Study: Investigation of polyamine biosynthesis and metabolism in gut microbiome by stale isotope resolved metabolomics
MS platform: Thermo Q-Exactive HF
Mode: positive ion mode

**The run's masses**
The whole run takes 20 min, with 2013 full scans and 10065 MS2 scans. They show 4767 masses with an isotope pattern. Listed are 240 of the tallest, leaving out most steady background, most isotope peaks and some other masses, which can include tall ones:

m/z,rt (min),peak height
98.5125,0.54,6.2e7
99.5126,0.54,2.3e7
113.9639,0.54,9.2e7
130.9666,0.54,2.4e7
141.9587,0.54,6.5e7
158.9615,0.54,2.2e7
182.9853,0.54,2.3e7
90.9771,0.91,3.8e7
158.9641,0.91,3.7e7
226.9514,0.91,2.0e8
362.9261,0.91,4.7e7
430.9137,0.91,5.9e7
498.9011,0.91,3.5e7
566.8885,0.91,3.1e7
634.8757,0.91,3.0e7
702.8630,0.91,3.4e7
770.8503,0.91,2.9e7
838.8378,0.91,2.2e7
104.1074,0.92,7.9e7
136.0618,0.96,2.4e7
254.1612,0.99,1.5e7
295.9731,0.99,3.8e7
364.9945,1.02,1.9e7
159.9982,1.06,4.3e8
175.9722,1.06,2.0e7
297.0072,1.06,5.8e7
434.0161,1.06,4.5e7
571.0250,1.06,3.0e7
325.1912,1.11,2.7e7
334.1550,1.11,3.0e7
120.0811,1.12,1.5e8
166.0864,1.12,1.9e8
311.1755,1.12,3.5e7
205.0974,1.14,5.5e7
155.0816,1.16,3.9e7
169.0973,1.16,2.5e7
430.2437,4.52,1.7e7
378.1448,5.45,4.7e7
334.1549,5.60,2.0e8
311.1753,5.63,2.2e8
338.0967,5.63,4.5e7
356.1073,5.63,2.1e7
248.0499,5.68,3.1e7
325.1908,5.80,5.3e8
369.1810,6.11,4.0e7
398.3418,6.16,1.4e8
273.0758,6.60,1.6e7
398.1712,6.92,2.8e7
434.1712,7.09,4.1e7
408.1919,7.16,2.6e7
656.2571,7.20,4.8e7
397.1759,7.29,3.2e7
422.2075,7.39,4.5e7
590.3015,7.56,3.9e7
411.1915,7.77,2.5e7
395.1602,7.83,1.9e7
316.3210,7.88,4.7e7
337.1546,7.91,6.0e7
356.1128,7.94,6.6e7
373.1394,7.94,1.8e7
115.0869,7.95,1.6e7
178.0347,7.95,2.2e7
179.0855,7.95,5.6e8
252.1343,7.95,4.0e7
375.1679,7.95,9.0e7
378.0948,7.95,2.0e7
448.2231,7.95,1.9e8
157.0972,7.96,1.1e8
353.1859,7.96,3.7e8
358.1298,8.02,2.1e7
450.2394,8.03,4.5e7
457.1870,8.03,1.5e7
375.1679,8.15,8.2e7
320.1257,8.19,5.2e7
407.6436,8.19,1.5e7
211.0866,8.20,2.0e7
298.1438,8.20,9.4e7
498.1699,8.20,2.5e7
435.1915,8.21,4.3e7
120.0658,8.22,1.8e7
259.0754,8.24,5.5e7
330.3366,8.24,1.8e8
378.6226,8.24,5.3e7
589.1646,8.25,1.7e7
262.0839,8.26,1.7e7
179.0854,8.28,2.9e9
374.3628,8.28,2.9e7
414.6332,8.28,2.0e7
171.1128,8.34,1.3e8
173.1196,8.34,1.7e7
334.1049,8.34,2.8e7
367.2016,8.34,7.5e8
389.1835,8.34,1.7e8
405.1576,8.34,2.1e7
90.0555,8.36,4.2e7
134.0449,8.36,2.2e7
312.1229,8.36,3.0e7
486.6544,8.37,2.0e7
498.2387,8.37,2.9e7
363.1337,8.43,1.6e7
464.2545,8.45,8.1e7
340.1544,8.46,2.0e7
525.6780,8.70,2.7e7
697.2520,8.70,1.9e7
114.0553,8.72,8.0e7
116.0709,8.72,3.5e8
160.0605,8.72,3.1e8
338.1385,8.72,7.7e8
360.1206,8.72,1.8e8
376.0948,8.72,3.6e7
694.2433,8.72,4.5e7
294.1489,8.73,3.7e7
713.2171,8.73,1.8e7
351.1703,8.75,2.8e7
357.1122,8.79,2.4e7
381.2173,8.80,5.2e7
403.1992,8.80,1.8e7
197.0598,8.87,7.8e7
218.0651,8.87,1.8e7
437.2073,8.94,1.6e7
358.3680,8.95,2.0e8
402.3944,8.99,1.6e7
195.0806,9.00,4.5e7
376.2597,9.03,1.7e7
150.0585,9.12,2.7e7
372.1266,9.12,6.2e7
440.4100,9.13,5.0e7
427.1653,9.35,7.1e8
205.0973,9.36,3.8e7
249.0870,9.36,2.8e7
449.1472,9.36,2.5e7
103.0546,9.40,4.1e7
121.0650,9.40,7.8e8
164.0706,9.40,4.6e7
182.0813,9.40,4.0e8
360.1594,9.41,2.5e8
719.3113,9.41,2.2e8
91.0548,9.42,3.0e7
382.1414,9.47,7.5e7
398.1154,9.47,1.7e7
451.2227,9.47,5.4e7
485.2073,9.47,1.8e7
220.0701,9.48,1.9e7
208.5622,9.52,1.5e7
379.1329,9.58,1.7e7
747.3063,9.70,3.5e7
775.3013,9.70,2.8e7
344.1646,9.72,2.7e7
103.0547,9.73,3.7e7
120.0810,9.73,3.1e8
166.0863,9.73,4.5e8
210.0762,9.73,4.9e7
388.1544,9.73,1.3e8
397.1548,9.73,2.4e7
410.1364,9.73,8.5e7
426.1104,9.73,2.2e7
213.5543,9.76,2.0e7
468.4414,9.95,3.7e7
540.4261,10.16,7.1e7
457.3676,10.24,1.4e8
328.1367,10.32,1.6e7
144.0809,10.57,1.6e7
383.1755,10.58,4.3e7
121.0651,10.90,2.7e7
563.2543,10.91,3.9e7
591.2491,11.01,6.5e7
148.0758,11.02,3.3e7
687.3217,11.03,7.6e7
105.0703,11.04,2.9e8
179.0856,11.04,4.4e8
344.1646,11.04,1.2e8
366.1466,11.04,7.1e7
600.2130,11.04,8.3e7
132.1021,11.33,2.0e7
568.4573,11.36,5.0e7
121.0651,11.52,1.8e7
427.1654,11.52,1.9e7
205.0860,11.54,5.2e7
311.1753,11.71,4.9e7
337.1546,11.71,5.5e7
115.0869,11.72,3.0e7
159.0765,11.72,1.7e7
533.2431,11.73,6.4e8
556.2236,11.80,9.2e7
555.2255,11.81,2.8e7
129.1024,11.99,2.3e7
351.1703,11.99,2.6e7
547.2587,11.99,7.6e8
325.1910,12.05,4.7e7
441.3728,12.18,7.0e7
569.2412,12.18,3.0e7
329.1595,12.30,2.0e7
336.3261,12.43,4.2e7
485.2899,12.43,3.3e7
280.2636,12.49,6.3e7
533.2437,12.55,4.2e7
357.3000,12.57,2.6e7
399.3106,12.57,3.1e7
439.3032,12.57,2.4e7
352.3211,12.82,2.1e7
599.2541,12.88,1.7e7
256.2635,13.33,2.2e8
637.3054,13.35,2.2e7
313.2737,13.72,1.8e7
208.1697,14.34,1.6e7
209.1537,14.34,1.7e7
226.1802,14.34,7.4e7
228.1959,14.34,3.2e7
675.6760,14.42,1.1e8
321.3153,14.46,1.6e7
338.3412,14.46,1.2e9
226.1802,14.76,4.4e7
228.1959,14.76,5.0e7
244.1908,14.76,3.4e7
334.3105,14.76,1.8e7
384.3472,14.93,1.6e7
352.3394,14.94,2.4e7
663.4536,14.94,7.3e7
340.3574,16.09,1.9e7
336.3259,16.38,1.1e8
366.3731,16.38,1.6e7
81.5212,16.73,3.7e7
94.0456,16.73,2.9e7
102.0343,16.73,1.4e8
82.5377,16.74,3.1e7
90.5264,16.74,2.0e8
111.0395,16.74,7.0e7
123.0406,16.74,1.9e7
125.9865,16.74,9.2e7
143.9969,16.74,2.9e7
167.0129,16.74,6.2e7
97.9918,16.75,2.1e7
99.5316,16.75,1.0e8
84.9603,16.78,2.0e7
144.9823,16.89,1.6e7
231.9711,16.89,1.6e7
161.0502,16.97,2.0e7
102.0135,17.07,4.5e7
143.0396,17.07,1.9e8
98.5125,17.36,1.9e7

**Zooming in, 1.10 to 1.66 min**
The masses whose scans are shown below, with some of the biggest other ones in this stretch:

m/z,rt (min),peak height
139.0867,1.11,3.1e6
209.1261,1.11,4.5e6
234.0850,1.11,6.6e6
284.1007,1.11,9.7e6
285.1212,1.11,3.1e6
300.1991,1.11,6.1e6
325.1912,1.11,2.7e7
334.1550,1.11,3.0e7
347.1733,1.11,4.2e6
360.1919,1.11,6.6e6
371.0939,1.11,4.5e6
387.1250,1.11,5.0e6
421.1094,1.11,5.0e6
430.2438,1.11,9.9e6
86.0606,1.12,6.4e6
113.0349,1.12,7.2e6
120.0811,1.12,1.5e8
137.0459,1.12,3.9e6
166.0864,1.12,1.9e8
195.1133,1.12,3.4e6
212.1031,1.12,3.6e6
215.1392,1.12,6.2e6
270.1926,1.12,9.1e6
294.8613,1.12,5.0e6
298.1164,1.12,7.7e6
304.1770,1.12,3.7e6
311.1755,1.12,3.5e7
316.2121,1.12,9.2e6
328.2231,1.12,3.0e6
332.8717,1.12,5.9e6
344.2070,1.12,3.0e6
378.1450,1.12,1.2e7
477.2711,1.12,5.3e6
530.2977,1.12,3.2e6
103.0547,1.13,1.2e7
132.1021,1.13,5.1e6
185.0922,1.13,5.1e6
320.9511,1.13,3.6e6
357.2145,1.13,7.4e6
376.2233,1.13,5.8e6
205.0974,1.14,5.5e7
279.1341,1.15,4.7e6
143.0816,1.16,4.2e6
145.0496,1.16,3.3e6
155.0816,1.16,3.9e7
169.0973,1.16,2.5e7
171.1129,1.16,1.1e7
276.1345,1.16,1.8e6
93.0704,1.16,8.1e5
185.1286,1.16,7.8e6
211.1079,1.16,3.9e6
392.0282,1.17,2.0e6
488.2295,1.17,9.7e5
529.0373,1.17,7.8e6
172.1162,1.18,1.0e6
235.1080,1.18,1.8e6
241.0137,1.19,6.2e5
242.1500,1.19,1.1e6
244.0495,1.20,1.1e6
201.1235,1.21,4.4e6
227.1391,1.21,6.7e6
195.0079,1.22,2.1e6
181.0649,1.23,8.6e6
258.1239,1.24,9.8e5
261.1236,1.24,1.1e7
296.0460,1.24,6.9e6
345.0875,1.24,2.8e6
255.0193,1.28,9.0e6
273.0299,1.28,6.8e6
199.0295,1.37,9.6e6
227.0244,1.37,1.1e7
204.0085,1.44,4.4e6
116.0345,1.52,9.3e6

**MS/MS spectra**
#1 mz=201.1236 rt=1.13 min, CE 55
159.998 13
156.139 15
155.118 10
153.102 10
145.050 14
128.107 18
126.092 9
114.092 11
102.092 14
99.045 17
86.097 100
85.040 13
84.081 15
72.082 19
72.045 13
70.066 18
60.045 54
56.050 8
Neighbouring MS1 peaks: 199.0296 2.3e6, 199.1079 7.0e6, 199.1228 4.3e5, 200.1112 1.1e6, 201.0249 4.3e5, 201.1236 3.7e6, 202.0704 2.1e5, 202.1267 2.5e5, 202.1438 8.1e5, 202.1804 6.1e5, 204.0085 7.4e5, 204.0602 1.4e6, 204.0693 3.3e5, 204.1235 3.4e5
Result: C9H17N2O3+; most likely C9H16N2O3 as [M+H]+. No structure assigned.
Peaks:
  m/z 155.118 C8H15N2O+ (loss of CH2O2)
  m/z 153.102 C8H13N2O+ (loss of CH4O2)
  m/z 128.107 C7H14NO+ (loss of C2H3NO2)
  m/z 126.092 C7H12NO+ (loss of C2H5NO2)
  m/z 114.092 C6H12NO+ (loss of C3H5NO2)
  m/z 102.092 C5H12NO+ (loss of C4H5NO2)
  m/z 99.045 C5H7O2+
  m/z 86.097 C5H12N+
  m/z 85.040 C3H5N2O+
  m/z 84.081 C5H10N+
  m/z 72.082 C4H10N+
  m/z 72.045 C3H6NO+
  m/z 70.066 C4H8N+
  m/z 60.045 C2H6NO+
  m/z 56.050 C3H6N+

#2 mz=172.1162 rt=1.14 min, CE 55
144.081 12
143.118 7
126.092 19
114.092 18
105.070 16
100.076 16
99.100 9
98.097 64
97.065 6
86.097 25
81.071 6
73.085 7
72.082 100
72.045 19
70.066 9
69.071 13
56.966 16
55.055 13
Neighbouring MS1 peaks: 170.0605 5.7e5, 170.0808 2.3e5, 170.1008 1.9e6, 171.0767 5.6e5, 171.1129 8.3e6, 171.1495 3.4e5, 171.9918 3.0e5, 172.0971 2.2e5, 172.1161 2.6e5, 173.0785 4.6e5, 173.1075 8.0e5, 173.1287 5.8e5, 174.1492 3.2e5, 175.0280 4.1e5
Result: Small ions: 98.097 C6H12N+, 86.097 C5H12N+, 81.071 C6H9+, 72.082 C4H10N+, 70.066 C4H8N+, 69.071 C5H9+. Often a marker: 86.097 (leucine or isoleucine immonium); isomers are possible. The spectrum may be mixed.

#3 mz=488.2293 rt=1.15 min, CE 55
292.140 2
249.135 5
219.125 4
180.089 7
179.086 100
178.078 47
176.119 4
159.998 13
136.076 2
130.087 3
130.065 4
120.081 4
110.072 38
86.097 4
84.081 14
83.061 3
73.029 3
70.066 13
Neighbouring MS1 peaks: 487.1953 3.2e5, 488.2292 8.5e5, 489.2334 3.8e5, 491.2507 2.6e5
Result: Tentative composition C27H30N5O4+. This spectrum alone may not be enough to confirm it.
Structure candidates for C27H29N5O4 [M+H]+, most likely first:
  NC(Cc1c[nH]c2ccccc12)C(=O)NC(Cc1c[nH]c2ccccc12)C(=O)N1CCCC1C(=O)O, p=0.44
  none of these, p=0.56
Peaks:
  m/z 249.135 C12H17N4O2+
  m/z 179.086 C14H11+
  m/z 178.078 C14H10+•
  m/z 130.065 C9H8N+
  m/z 110.072 C5H8N3+
  m/z 86.097 C5H12N+
  m/z 84.081 C5H10N+
  m/z 70.066 C4H8N+

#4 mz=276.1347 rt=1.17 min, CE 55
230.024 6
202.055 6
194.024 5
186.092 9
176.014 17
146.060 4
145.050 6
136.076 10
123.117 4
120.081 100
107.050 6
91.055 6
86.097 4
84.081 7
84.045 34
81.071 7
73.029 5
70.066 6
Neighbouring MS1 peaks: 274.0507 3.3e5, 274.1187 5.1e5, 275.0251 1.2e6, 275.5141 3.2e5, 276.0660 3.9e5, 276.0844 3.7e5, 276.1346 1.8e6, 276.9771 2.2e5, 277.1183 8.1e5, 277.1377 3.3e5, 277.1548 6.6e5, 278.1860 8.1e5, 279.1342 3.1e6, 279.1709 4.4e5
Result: Tentative composition C14H18N3O3+.
Peaks:
  m/z 186.092 C12H12NO+ (loss of C2H6N2O2)
  m/z 146.060 C9H8NO+
  m/z 136.076 C8H10NO+
  m/z 123.117 C9H15+
  m/z 120.081 C8H10N+
  m/z 107.050 C7H7O+
  m/z 91.055 C7H7+
  m/z 84.081 C5H10N+
  m/z 84.045 C4H6NO+
  m/z 81.071 C6H9+
  m/z 73.029 C3H5O2+
  m/z 70.066 C4H8N+

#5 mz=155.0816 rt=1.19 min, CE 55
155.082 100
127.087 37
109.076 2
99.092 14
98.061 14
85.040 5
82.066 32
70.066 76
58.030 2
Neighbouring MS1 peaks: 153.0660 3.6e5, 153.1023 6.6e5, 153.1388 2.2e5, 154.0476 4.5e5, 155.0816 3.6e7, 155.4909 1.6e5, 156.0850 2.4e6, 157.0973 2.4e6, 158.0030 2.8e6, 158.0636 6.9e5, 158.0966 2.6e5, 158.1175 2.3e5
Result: Cyclo-prolylglycine, O=C1NCC(=O)N2CCCC12 or a close isomer (C7H10N2O2, [M+H]+).
Peaks:
  m/z 155.082 C7H11N2O2+ precursor
  m/z 127.087 C6H11N2O+ (loss of CO)
  m/z 99.092 C5H11N2+ (loss of C2O2)
  m/z 98.061 C5H8NO+ (loss of C2H3NO)
  m/z 85.040 C3H5N2O+ (loss of C4H6O)
  m/z 82.066 C5H8N+ (loss of C2H3NO2)
  m/z 70.066 C4H8N+ (loss of C3H3NO2)

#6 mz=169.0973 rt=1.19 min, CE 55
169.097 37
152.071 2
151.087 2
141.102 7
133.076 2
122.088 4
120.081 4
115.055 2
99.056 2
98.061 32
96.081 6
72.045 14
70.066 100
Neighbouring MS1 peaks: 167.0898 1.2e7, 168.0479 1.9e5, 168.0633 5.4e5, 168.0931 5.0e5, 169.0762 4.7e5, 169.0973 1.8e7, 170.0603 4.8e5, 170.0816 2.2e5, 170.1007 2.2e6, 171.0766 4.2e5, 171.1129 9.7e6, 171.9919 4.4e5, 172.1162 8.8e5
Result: Likely Cyclo(-Ala-Pro), CC1N=C(O)C2CCCN2C1=O (C8H12N2O2, [M+H]+).
Structure candidates for C8H12N2O2 [M+H]+, most likely first:
  Cyclo(-Ala-Pro), CC1N=C(O)C2CCCN2C1=O, p=0.71
  none of these, p=0.29
Peaks:
  m/z 169.097 C8H13N2O2+ precursor
  m/z 141.102 C7H13N2O+ (loss of CO)
  m/z 98.061 C5H8NO+ (loss of C3H5NO)
  m/z 96.081 C6H10N+ (loss of C2H3NO2)
  m/z 72.045 C3H6NO+ (loss of C5H7NO)
  m/z 70.066 C4H8N+ pyrrolinium (proline/pyrrolidine immonium)

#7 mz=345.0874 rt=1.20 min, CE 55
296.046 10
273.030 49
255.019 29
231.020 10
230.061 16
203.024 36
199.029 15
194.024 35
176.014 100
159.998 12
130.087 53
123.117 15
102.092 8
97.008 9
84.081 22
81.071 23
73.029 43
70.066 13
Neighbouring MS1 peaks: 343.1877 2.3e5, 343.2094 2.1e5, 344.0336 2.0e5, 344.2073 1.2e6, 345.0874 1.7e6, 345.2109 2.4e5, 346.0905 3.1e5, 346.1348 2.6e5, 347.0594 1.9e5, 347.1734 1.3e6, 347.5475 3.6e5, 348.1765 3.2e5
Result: Precursor loses C6H10O4 to 199.029. Small ions: 130.087 C6H12NO2+, 102.092 C5H12NO+, 84.081 C5H10N+, 81.071 C6H9+, 73.029 C3H5O2+, 70.066 C4H8N+. Often a marker: 84.081 (lysine or pipecolate immonium); isomers are possible. Candidate ion formulas, none certain: C20H13N2O4+ 0.69. If right, neutral C20H12N2O4, [M+H]+.

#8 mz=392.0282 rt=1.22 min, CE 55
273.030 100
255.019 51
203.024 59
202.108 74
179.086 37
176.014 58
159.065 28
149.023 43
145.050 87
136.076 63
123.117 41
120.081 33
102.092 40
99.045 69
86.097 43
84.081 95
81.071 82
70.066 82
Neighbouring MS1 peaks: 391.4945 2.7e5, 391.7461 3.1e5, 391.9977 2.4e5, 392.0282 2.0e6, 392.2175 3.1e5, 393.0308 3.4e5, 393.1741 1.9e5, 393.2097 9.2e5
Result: Small ions: 149.023 C8H5O3+, 136.076 C8H10NO+, 123.117 C9H15+, 120.081 C8H10N+, 102.092 C5H12NO+, 99.045 C5H7O2+, 86.097 C5H12N+, 84.081 C5H10N+, 81.071 C6H9+, 70.066 C4H8N+. Often a marker: 149.023 (phthalate), 136.076 (tyrosine immonium), 120.081 (phenylalanine immonium); isomers are possible.

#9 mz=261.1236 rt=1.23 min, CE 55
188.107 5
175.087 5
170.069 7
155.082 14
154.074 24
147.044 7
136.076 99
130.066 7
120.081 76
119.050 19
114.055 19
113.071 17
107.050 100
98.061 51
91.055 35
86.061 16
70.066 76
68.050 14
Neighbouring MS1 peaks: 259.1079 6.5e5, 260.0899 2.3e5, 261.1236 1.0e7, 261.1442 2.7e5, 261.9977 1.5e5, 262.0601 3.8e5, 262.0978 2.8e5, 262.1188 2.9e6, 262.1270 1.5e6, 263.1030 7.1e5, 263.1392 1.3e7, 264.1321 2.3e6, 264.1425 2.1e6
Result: C14H16N2O3, [M+H]+: cyclo(tyrosyl-prolyl) or an isomer (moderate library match). O=C1C(Cc2ccc(O)cc2)N=C(O)C2CCCN12.
Peaks:
  m/z 188.107 C12H14NO+ (loss of C2H3NO2)
  m/z 155.082 C7H11N2O2+
  m/z 154.074 C7H10N2O2+•
  m/z 147.044 C9H7O2+
  m/z 136.076 C8H10NO+
  m/z 119.050 C8H7O+
  m/z 114.055 C5H8NO2+
  m/z 113.071 C5H9N2O+
  m/z 107.050 C7H7O+
  m/z 98.061 C5H8NO+
  m/z 91.055 C7H7+
  m/z 70.066 C4H8N+

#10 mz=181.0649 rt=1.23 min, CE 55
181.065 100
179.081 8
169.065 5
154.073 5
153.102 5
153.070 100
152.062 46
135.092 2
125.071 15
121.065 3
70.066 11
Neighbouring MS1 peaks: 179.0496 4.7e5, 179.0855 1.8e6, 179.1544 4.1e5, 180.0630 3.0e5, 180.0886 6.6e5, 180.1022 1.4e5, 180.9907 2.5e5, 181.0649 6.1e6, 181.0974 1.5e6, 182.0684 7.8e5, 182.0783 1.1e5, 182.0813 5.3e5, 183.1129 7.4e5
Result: Precursor loses CO to 153.070. Small ions: 70.066 C4H8N+.

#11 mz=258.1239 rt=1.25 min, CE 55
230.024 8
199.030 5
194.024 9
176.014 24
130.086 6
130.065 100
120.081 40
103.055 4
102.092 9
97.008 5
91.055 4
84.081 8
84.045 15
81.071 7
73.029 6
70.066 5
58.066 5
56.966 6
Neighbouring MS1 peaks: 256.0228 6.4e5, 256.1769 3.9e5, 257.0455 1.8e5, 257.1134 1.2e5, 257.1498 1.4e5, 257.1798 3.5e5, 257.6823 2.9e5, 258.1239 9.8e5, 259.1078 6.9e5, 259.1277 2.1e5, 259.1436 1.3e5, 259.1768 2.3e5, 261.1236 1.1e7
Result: Candidate ion formulas, none certain: C14H16N3O2+ 0.82. If right, neutral C14H15N3O2, [M+H]+. If C14H16N3O2+: assigned ions: 130.086 C6H12NO2+, 130.065 C9H8N+, 120.081 C8H10N+, 103.055 C8H7+, 91.055 C7H7+, 84.081 C5H10N+, 84.045 C4H6NO+, 81.071 C6H9+, 73.029 C3H5O2+, 70.066 C4H8N+, 58.066 C3H8N+.

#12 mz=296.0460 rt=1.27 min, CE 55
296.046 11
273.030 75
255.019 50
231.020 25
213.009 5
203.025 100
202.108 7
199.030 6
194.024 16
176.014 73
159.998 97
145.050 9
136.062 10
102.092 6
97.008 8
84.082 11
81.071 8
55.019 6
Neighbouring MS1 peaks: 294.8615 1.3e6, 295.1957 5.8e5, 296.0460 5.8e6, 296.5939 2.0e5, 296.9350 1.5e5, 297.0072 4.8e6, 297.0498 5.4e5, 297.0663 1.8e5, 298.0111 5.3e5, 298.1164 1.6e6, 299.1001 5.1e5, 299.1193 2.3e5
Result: Small ions: 136.062 C5H6N5+, 84.082 C5H10N+, 81.071 C6H9+.

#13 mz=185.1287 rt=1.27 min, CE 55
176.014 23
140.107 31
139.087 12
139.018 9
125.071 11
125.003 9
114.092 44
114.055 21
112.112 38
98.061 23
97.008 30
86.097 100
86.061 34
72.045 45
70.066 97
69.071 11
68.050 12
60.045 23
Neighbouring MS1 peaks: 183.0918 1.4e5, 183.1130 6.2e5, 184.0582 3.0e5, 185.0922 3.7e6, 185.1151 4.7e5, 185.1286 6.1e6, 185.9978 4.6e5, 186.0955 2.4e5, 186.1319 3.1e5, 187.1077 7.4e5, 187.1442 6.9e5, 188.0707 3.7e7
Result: Composition C9H17N2O2+; not identified further. Likely class: Carboxylic acids and derivatives.
Structure candidates for C9H16N2O2 [M+H]+, most likely first:
  3-methyl-6-(2-methylpropyl)piperazine-2,5-dione, CC(C)CC1NC(=O)C(C)NC1=O, p=0.16
  none of these, p=0.84
Peaks:
  m/z 140.107 C8H14NO+ (loss of CH3NO)
  m/z 139.087 C7H11N2O+ (loss of C2H6O)
  m/z 125.071 C6H9N2O+ (loss of C3H8O)
  m/z 114.092 C6H12NO+ (loss of C3H5NO)
  m/z 114.055 C5H8NO2+ (loss of C4H9N)
  m/z 112.112 C7H14N+ (loss of C2H3NO2)
  m/z 98.061 C5H8NO+ (loss of C4H9NO)
  m/z 86.097 C5H12N+ (loss of C4H5NO2)
  m/z 86.061 C4H8NO+ (loss of C5H9NO)
  m/z 72.045 C3H6NO+
  m/z 70.066 C4H8N+
  m/z 69.071 C5H9+
  m/z 68.050 C4H6N+
  m/z 60.045 C2H6NO+

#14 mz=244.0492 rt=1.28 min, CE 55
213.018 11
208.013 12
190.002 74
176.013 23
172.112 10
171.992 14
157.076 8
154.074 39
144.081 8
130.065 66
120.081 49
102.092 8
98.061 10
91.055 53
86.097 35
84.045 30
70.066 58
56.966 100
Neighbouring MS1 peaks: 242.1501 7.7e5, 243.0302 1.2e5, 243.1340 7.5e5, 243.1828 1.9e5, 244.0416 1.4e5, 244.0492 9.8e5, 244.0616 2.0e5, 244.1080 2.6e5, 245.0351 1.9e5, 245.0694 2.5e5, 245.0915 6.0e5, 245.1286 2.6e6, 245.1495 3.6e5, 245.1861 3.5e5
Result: Small ions: 102.092 C5H12NO+, 98.061 C5H8NO+, 91.055 C7H7+, 86.097 C5H12N+, 84.045 C4H6NO+, 70.066 C4H8N+. Often a marker: 91.055 (benzyl or tropylium), 86.097 (leucine or isoleucine immonium), 84.045 (glutamate or glutamine fragment); isomers are possible.

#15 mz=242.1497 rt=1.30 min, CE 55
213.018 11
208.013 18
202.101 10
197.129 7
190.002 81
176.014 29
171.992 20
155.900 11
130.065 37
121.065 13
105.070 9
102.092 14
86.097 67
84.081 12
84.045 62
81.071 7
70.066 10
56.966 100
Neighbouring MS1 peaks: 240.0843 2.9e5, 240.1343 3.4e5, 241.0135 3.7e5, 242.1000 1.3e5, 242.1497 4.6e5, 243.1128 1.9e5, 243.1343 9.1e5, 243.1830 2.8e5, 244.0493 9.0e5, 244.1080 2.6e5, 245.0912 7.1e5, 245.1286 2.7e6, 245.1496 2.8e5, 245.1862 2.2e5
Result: Tentative composition C11H20N3O3+. This ion alone may not settle the call. Much of the strong signal is not assigned to this ion.

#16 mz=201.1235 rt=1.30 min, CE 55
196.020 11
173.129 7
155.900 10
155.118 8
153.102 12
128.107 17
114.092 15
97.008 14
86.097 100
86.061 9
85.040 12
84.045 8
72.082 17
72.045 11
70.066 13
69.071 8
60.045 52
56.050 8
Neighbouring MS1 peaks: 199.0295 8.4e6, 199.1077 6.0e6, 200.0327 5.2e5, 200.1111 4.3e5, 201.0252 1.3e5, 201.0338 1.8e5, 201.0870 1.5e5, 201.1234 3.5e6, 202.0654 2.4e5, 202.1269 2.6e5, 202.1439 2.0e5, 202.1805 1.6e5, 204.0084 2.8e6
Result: C9H17N2O3+; most likely C9H16N2O3 as [M+H]+. No structure assigned.
Structure candidates for C9H16N2O3 [M+H]+, most likely first:
  CC(C)CC1N=C(O)C(CO)N=C1O, p=0.44
  Cyclo-(Ile-Ser), CCC(C)C1NC(=O)C(CO)NC1=O, p=0.05
  none of these, p=0.51
Peaks:
  m/z 173.129 C8H17N2O2+ (loss of CO)
  m/z 155.118 C8H15N2O+ (loss of CH2O2)
  m/z 153.102 C8H13N2O+ (loss of CH4O2)
  m/z 128.107 C7H14NO+ (loss of C2H3NO2)
  m/z 114.092 C6H12NO+ (loss of C3H5NO2)
  m/z 86.097 C5H12N+
  m/z 86.061 C4H8NO+
  m/z 85.040 C3H5N2O+
  m/z 84.045 C4H6NO+
  m/z 72.082 C4H10N+
  m/z 72.045 C3H6NO+
  m/z 70.066 C4H8N+
  m/z 69.071 C5H9+
  m/z 60.045 C2H6NO+
  m/z 56.050 C3H6N+

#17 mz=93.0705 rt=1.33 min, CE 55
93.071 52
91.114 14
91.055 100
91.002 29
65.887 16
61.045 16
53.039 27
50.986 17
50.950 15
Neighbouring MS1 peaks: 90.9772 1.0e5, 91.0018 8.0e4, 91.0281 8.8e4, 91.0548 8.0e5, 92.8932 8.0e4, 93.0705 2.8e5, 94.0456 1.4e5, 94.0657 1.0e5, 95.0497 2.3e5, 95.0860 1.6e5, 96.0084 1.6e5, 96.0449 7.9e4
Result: Precursor loses CH4O to 61.045. Small ions: 91.055 C7H7+. Often a marker: 91.055 (benzyl or tropylium); isomers are possible.

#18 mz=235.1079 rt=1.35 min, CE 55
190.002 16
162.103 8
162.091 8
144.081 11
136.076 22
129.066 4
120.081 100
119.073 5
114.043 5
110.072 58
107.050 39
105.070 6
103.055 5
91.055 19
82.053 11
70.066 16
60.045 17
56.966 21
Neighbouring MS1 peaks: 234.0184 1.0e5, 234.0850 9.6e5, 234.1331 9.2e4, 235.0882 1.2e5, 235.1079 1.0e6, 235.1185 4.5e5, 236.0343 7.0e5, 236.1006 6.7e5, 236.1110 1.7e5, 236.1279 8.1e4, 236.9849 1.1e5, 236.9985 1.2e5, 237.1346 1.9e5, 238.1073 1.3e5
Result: Tentative composition C12H15N2O3+.
Structure candidates for C12H14N2O3 [M+H]+, most likely first:
  CYCLO(-PHE-SER), O=C1NC(Cc2ccccc2)C(=O)NC1CO, p=0.20
  cyclo(L-Tyr-Ala), CC1NC(=O)C(Cc2ccc(O)cc2)NC1=O, p=0.03
  none of these, p=0.77
Peaks:
  m/z 162.091 C10H12NO+ (loss of C2H3NO2)
  m/z 144.081 C10H10N+ (loss of C2H5NO3)
  m/z 136.076 C8H10NO+ (loss of C4H5NO2)
  m/z 129.066 C5H9N2O2+
  m/z 120.081 C8H10N+
  m/z 107.050 C7H7O+
  m/z 105.070 C8H9+
  m/z 103.055 C8H7+
  m/z 91.055 C7H7+
  m/z 70.066 C4H8N+
  m/z 60.045 C2H6NO+

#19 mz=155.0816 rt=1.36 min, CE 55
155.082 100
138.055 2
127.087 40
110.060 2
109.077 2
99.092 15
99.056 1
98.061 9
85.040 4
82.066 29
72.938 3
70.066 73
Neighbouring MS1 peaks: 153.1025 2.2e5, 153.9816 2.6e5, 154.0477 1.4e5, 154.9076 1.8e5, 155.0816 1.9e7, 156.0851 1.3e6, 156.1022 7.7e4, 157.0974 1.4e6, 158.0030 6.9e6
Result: Composition C7H11N2O2+; not identified further.
Peaks:
  m/z 155.082 C7H11N2O2+ precursor
  m/z 127.087 C6H11N2O+ (loss of CO)
  m/z 99.092 C5H11N2+ (loss of C2O2)
  m/z 98.061 C5H8NO+ (loss of C2H3NO)
  m/z 85.040 C3H5N2O+ (loss of C4H6O)
  m/z 82.066 C5H8N+ (loss of C2H3NO2)
  m/z 70.066 C4H8N+ (loss of C3H3NO2)

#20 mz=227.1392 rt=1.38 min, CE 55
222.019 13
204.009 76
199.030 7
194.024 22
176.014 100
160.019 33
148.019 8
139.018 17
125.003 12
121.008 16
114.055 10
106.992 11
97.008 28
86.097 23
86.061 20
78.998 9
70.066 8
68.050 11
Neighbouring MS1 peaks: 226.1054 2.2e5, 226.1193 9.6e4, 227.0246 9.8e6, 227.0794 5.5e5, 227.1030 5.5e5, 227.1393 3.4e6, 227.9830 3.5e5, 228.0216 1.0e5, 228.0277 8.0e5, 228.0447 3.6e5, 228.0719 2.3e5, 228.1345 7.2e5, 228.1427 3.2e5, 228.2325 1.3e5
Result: C11H19N2O3+; most likely C11H18N2O3 as [M+H]+. No structure assigned. Much of the strong signal is not assigned to this ion. The spectrum may be mixed.

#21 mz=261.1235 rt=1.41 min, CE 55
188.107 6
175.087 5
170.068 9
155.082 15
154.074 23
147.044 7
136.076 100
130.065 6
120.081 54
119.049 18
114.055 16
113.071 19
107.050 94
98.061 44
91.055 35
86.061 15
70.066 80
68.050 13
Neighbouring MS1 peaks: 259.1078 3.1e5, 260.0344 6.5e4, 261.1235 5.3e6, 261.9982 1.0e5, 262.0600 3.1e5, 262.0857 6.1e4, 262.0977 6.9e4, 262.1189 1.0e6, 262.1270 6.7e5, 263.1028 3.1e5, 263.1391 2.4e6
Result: C14H16N2O3, [M+H]+: cyclo(tyrosyl-prolyl) or an isomer (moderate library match). O=C1C(Cc2ccc(O)cc2)N=C(O)C2CCCN12.
Peaks:
  m/z 188.107 C12H14NO+ (loss of C2H3NO2)
  m/z 155.082 C7H11N2O2+
  m/z 154.074 C7H10N2O2+•
  m/z 147.044 C9H7O2+
  m/z 136.076 C8H10NO+
  m/z 119.049 C8H7O+
  m/z 114.055 C5H8NO2+
  m/z 113.071 C5H9N2O+
  m/z 107.050 C7H7O+
  m/z 98.061 C5H8NO+
  m/z 91.055 C7H7+
  m/z 70.066 C4H8N+

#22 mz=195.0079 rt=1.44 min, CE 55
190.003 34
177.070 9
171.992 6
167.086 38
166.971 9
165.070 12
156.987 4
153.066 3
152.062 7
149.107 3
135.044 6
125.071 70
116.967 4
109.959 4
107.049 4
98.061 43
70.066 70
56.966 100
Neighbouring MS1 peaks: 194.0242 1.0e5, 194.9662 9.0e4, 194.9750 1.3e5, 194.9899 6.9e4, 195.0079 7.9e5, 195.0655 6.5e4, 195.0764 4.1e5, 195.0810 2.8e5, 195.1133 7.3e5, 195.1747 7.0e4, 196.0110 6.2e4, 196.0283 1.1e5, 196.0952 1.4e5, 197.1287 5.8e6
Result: No annotation. The spectrum may be mixed.

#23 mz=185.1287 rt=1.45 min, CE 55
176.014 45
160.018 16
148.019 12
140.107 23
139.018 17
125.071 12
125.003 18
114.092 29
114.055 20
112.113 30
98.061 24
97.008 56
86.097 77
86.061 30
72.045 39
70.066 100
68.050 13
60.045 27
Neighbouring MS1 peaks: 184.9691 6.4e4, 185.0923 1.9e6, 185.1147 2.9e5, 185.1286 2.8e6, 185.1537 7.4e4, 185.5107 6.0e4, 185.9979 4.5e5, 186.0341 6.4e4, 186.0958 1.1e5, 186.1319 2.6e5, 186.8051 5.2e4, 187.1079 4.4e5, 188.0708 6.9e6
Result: Tentative composition C9H17N2O2+. Likely class: Carboxylic acids and derivatives.
Peaks:
  m/z 140.107 C8H14NO+ (loss of CH3NO)
  m/z 125.071 C6H9N2O+ (loss of C3H8O)
  m/z 114.092 C6H12NO+ (loss of C3H5NO)
  m/z 114.055 C5H8NO2+ (loss of C4H9N)
  m/z 112.113 C7H14N+ (loss of C2H3NO2)
  m/z 98.061 C5H8NO+ (loss of C4H9NO)
  m/z 86.097 C5H12N+ (loss of C4H5NO2)
  m/z 86.061 C4H8NO+ (loss of C5H9NO)
  m/z 72.045 C3H6NO+
  m/z 70.066 C4H8N+
  m/z 68.050 C4H6N+
  m/z 60.045 C2H6NO+

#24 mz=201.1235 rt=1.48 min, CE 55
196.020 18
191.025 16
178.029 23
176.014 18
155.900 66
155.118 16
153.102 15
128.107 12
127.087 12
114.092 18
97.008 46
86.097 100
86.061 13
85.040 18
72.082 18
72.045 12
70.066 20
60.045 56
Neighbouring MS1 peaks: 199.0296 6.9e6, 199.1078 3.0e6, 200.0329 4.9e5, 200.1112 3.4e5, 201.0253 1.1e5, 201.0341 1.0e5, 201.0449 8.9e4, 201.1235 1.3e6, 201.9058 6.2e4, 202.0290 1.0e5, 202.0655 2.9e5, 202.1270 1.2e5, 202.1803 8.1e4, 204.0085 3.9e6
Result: C9H17N2O3+; most likely C9H16N2O3 as [M+H]+. No structure assigned.
Structure candidates for C9H16N2O3 [M+H]+, most likely first:
  CC(C)CC1N=C(O)C(CO)N=C1O, p=0.43
  Cyclo-(Ile-Ser), CCC(C)C1NC(=O)C(CO)NC1=O, p=0.05
  none of these, p=0.52
Peaks:
  m/z 155.118 C8H15N2O+ (loss of CH2O2)
  m/z 153.102 C8H13N2O+ (loss of CH4O2)
  m/z 128.107 C7H14NO+ (loss of C2H3NO2)
  m/z 127.087 C6H11N2O+ (loss of C3H6O2)
  m/z 114.092 C6H12NO+ (loss of C3H5NO2)
  m/z 86.097 C5H12N+
  m/z 86.061 C4H8NO+
  m/z 85.040 C3H5N2O+
  m/z 72.082 C4H10N+
  m/z 72.045 C3H6NO+
  m/z 70.066 C4H8N+
  m/z 60.045 C2H6NO+

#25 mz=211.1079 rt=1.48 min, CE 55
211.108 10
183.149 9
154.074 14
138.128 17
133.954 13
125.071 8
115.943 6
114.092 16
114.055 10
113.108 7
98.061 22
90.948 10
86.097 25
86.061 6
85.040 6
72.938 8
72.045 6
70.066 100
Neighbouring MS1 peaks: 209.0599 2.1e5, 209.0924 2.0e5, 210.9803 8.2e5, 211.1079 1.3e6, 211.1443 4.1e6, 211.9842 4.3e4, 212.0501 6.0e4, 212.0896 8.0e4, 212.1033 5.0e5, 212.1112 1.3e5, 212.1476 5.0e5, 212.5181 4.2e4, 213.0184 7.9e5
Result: C10H15N2O3+; most likely C10H14N2O3 as [M+H]+. No structure assigned. Likely class: Carboxylic acids and derivatives.
Structure candidates for C10H14N2O3 [M+H]+, most likely first:
  Cyclic-Pro-hyp, O=C1C2CC(O)CN2C(=O)C2CCCN12, p=0.22
  none of these, p=0.78
Peaks:
  m/z 211.108 C10H15N2O3+ precursor
  m/z 154.074 C7H10N2O2+•
  m/z 125.071 C6H9N2O+ (loss of C4H6O2)
  m/z 114.092 C6H12NO+ (loss of C4H3NO2)
  m/z 114.055 C5H8NO2+ (loss of C5H7NO)
  m/z 113.108 C6H13N2+ (loss of C4H2O3)
  m/z 98.061 C5H8NO+
  m/z 86.097 C5H12N+
  m/z 86.061 C4H8NO+
  m/z 85.040 C3H5N2O+
  m/z 72.045 C3H6NO+
  m/z 70.066 C4H8N+

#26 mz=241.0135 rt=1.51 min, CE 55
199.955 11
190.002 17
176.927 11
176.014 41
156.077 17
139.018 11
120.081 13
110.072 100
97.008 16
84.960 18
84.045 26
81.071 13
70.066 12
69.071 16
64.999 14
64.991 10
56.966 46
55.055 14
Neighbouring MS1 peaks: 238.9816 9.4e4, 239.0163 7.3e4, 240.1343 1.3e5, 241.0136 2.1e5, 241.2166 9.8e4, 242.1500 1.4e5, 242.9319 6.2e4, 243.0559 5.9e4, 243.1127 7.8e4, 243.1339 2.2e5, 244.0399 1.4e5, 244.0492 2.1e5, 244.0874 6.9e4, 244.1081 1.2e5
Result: Small ions: 84.045 C4H6NO+. Often a marker: 84.045 (glutamate or glutamine fragment); isomers are possible.

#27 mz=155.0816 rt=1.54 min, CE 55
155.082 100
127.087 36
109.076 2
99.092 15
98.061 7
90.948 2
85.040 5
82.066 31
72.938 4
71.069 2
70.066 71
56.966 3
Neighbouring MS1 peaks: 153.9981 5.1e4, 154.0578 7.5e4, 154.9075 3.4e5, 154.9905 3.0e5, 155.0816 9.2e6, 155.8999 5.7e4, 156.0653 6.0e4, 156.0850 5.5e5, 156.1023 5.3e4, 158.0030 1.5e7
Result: Cyclo-prolylglycine, O=C1NCC(=O)N2CCCC12 or a close isomer (C7H10N2O2, [M+H]+). Likely class: Carboxylic acids and derivatives.
Peaks:
  m/z 155.082 C7H11N2O2+ precursor
  m/z 127.087 C6H11N2O+ (loss of CO)
  m/z 99.092 C5H11N2+ (loss of C2O2)
  m/z 98.061 C5H8NO+ (loss of C2H3NO)
  m/z 85.040 C3H5N2O+ (loss of C4H6O)
  m/z 82.066 C5H8N+ (loss of C2H3NO2)
  m/z 70.066 C4H8N+ (loss of C3H3NO2)

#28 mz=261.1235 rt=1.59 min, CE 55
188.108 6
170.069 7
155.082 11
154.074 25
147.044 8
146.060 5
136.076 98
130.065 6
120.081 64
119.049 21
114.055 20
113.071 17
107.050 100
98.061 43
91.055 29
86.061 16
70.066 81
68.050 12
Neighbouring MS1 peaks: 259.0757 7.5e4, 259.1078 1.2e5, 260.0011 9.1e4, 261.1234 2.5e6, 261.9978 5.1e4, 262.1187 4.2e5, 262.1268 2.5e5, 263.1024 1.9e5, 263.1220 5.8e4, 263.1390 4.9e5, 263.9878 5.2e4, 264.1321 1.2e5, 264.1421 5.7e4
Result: C14H16N2O3, [M+H]+: cyclo(tyrosyl-prolyl) or an isomer (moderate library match). C1CCN2C(=O)C(Cc3ccc(O)cc3)N=C(O)C12.
Peaks:
  m/z 188.108 C12H14NO+ (loss of C2H3NO2)
  m/z 155.082 C7H11N2O2+
  m/z 154.074 C7H10N2O2+•
  m/z 147.044 C9H7O2+
  m/z 136.076 C8H10NO+
  m/z 119.049 C8H7O+
  m/z 114.055 C5H8NO2+
  m/z 113.071 C5H9N2O+
  m/z 107.050 C7H7O+
  m/z 98.061 C5H8NO+
  m/z 91.055 C7H7+
  m/z 70.066 C4H8N+

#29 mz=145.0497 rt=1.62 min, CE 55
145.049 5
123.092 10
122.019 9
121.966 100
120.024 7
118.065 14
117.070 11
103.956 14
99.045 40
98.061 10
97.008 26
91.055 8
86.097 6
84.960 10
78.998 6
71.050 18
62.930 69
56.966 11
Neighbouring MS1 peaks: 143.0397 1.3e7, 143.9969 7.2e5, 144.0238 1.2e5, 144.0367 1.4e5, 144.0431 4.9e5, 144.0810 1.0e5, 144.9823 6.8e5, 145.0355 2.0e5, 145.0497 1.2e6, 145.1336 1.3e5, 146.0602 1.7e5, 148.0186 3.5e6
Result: Composition C6H9O4+; not identified further. Much of the strong signal is not assigned to this ion.

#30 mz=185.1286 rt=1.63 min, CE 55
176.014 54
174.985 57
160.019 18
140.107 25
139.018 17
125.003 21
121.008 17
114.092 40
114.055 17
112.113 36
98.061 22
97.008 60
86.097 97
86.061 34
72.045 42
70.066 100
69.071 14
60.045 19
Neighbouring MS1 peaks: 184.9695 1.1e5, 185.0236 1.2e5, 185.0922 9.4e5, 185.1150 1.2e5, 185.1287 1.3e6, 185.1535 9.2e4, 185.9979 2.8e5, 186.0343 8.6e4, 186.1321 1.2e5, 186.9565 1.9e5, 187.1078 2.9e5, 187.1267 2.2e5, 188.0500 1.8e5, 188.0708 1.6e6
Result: Composition C9H17N2O2+; not identified further.
Structure candidates for C9H16N2O2 [M+H]+, most likely first:
  3-methyl-6-(2-methylpropyl)piperazine-2,5-dione, CC(C)CC1NC(=O)C(C)NC1=O, p=0.18
  none of these, p=0.82
Peaks:
  m/z 140.107 C8H14NO+ (loss of CH3NO)
  m/z 114.092 C6H12NO+ (loss of C3H5NO)
  m/z 114.055 C5H8NO2+ (loss of C4H9N)
  m/z 112.113 C7H14N+ (loss of C2H3NO2)
  m/z 98.061 C5H8NO+ (loss of C4H9NO)
  m/z 86.097 C5H12N+ (loss of C4H5NO2)
  m/z 86.061 C4H8NO+ (loss of C5H9NO)
  m/z 72.045 C3H6NO+
  m/z 70.066 C4H8N+
  m/z 69.071 C5H9+
  m/z 60.045 C2H6NO+

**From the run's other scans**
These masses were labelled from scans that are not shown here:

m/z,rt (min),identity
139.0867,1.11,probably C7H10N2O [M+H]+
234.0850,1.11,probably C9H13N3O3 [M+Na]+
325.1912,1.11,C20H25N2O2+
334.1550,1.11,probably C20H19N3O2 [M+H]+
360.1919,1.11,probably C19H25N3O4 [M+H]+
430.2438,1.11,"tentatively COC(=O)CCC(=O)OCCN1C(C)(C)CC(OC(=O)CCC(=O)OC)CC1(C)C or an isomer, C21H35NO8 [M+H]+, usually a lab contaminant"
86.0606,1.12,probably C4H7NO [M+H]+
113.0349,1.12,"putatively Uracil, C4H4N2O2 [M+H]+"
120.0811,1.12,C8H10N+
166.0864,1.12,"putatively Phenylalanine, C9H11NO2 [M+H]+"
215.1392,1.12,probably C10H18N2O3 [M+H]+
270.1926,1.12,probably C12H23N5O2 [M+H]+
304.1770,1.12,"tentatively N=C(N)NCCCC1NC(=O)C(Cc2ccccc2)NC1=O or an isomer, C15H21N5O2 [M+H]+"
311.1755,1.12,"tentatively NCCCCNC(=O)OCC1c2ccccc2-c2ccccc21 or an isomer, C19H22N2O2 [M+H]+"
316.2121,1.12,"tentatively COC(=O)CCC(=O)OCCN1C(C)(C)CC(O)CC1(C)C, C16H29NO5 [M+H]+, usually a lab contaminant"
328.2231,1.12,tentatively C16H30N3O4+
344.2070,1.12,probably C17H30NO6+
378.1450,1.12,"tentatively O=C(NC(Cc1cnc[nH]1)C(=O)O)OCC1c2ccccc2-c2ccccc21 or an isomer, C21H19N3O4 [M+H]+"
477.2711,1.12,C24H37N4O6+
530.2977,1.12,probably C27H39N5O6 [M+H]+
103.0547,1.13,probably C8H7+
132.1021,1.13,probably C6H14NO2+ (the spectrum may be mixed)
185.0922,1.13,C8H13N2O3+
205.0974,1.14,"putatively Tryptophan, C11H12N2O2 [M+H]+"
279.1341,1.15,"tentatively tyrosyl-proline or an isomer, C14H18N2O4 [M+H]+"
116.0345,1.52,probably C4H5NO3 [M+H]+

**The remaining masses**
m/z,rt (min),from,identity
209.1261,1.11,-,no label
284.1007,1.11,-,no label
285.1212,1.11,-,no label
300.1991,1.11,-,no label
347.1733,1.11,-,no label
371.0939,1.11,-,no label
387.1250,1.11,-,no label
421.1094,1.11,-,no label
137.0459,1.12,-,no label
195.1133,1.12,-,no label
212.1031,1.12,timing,probably [M+H]+ of the molecule that gives 234.0850 (C9H13N3O3)
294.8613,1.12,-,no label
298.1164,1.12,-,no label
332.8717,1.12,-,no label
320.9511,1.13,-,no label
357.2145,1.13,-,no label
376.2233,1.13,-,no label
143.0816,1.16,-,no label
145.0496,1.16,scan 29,probably C6H9O4+ (the spectrum may be mixed)
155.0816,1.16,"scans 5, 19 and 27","Cyclo-prolylglycine or an isomer, C7H10N2O2 [M+H]+"
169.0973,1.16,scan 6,"likely Cyclo(-Ala-Pro), C8H12N2O2 [M+H]+"
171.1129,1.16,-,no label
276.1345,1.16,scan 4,tentatively C14H18N3O3+
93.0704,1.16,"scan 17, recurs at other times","no label (perhaps background, or a peak's tail)"
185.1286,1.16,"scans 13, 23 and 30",C9H17N2O2+
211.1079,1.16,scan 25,probably C10H14N2O3 [M+H]+
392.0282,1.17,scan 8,no label
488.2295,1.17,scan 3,tentatively C27H30N5O4+
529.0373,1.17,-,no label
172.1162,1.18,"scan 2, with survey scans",probably an isotope peak of 171.1129
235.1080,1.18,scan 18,tentatively C12H15N2O3+
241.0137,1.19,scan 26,no label
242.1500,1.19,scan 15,tentatively C11H20N3O3+ (the spectrum may be mixed)
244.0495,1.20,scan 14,no label
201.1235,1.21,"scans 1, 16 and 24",probably C9H16N2O3 [M+H]+
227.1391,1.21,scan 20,probably C11H18N2O3 [M+H]+ (the spectrum may be mixed)
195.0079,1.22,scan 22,no label
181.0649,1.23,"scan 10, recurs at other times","no label (perhaps background, or a peak's tail)"
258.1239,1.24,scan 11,no label
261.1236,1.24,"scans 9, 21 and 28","tentatively cyclo(tyrosyl-prolyl) or an isomer, C14H16N2O3 [M+H]+"
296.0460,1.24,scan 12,no label
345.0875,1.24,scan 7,no label
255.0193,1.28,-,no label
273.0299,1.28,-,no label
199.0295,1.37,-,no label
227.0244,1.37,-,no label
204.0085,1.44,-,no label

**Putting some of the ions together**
- At 1.11 min, 2 masses probably come from one molecule, C9H13N3O3: 234.0850 [M+Na]+ and 212.1031 [M+H]+.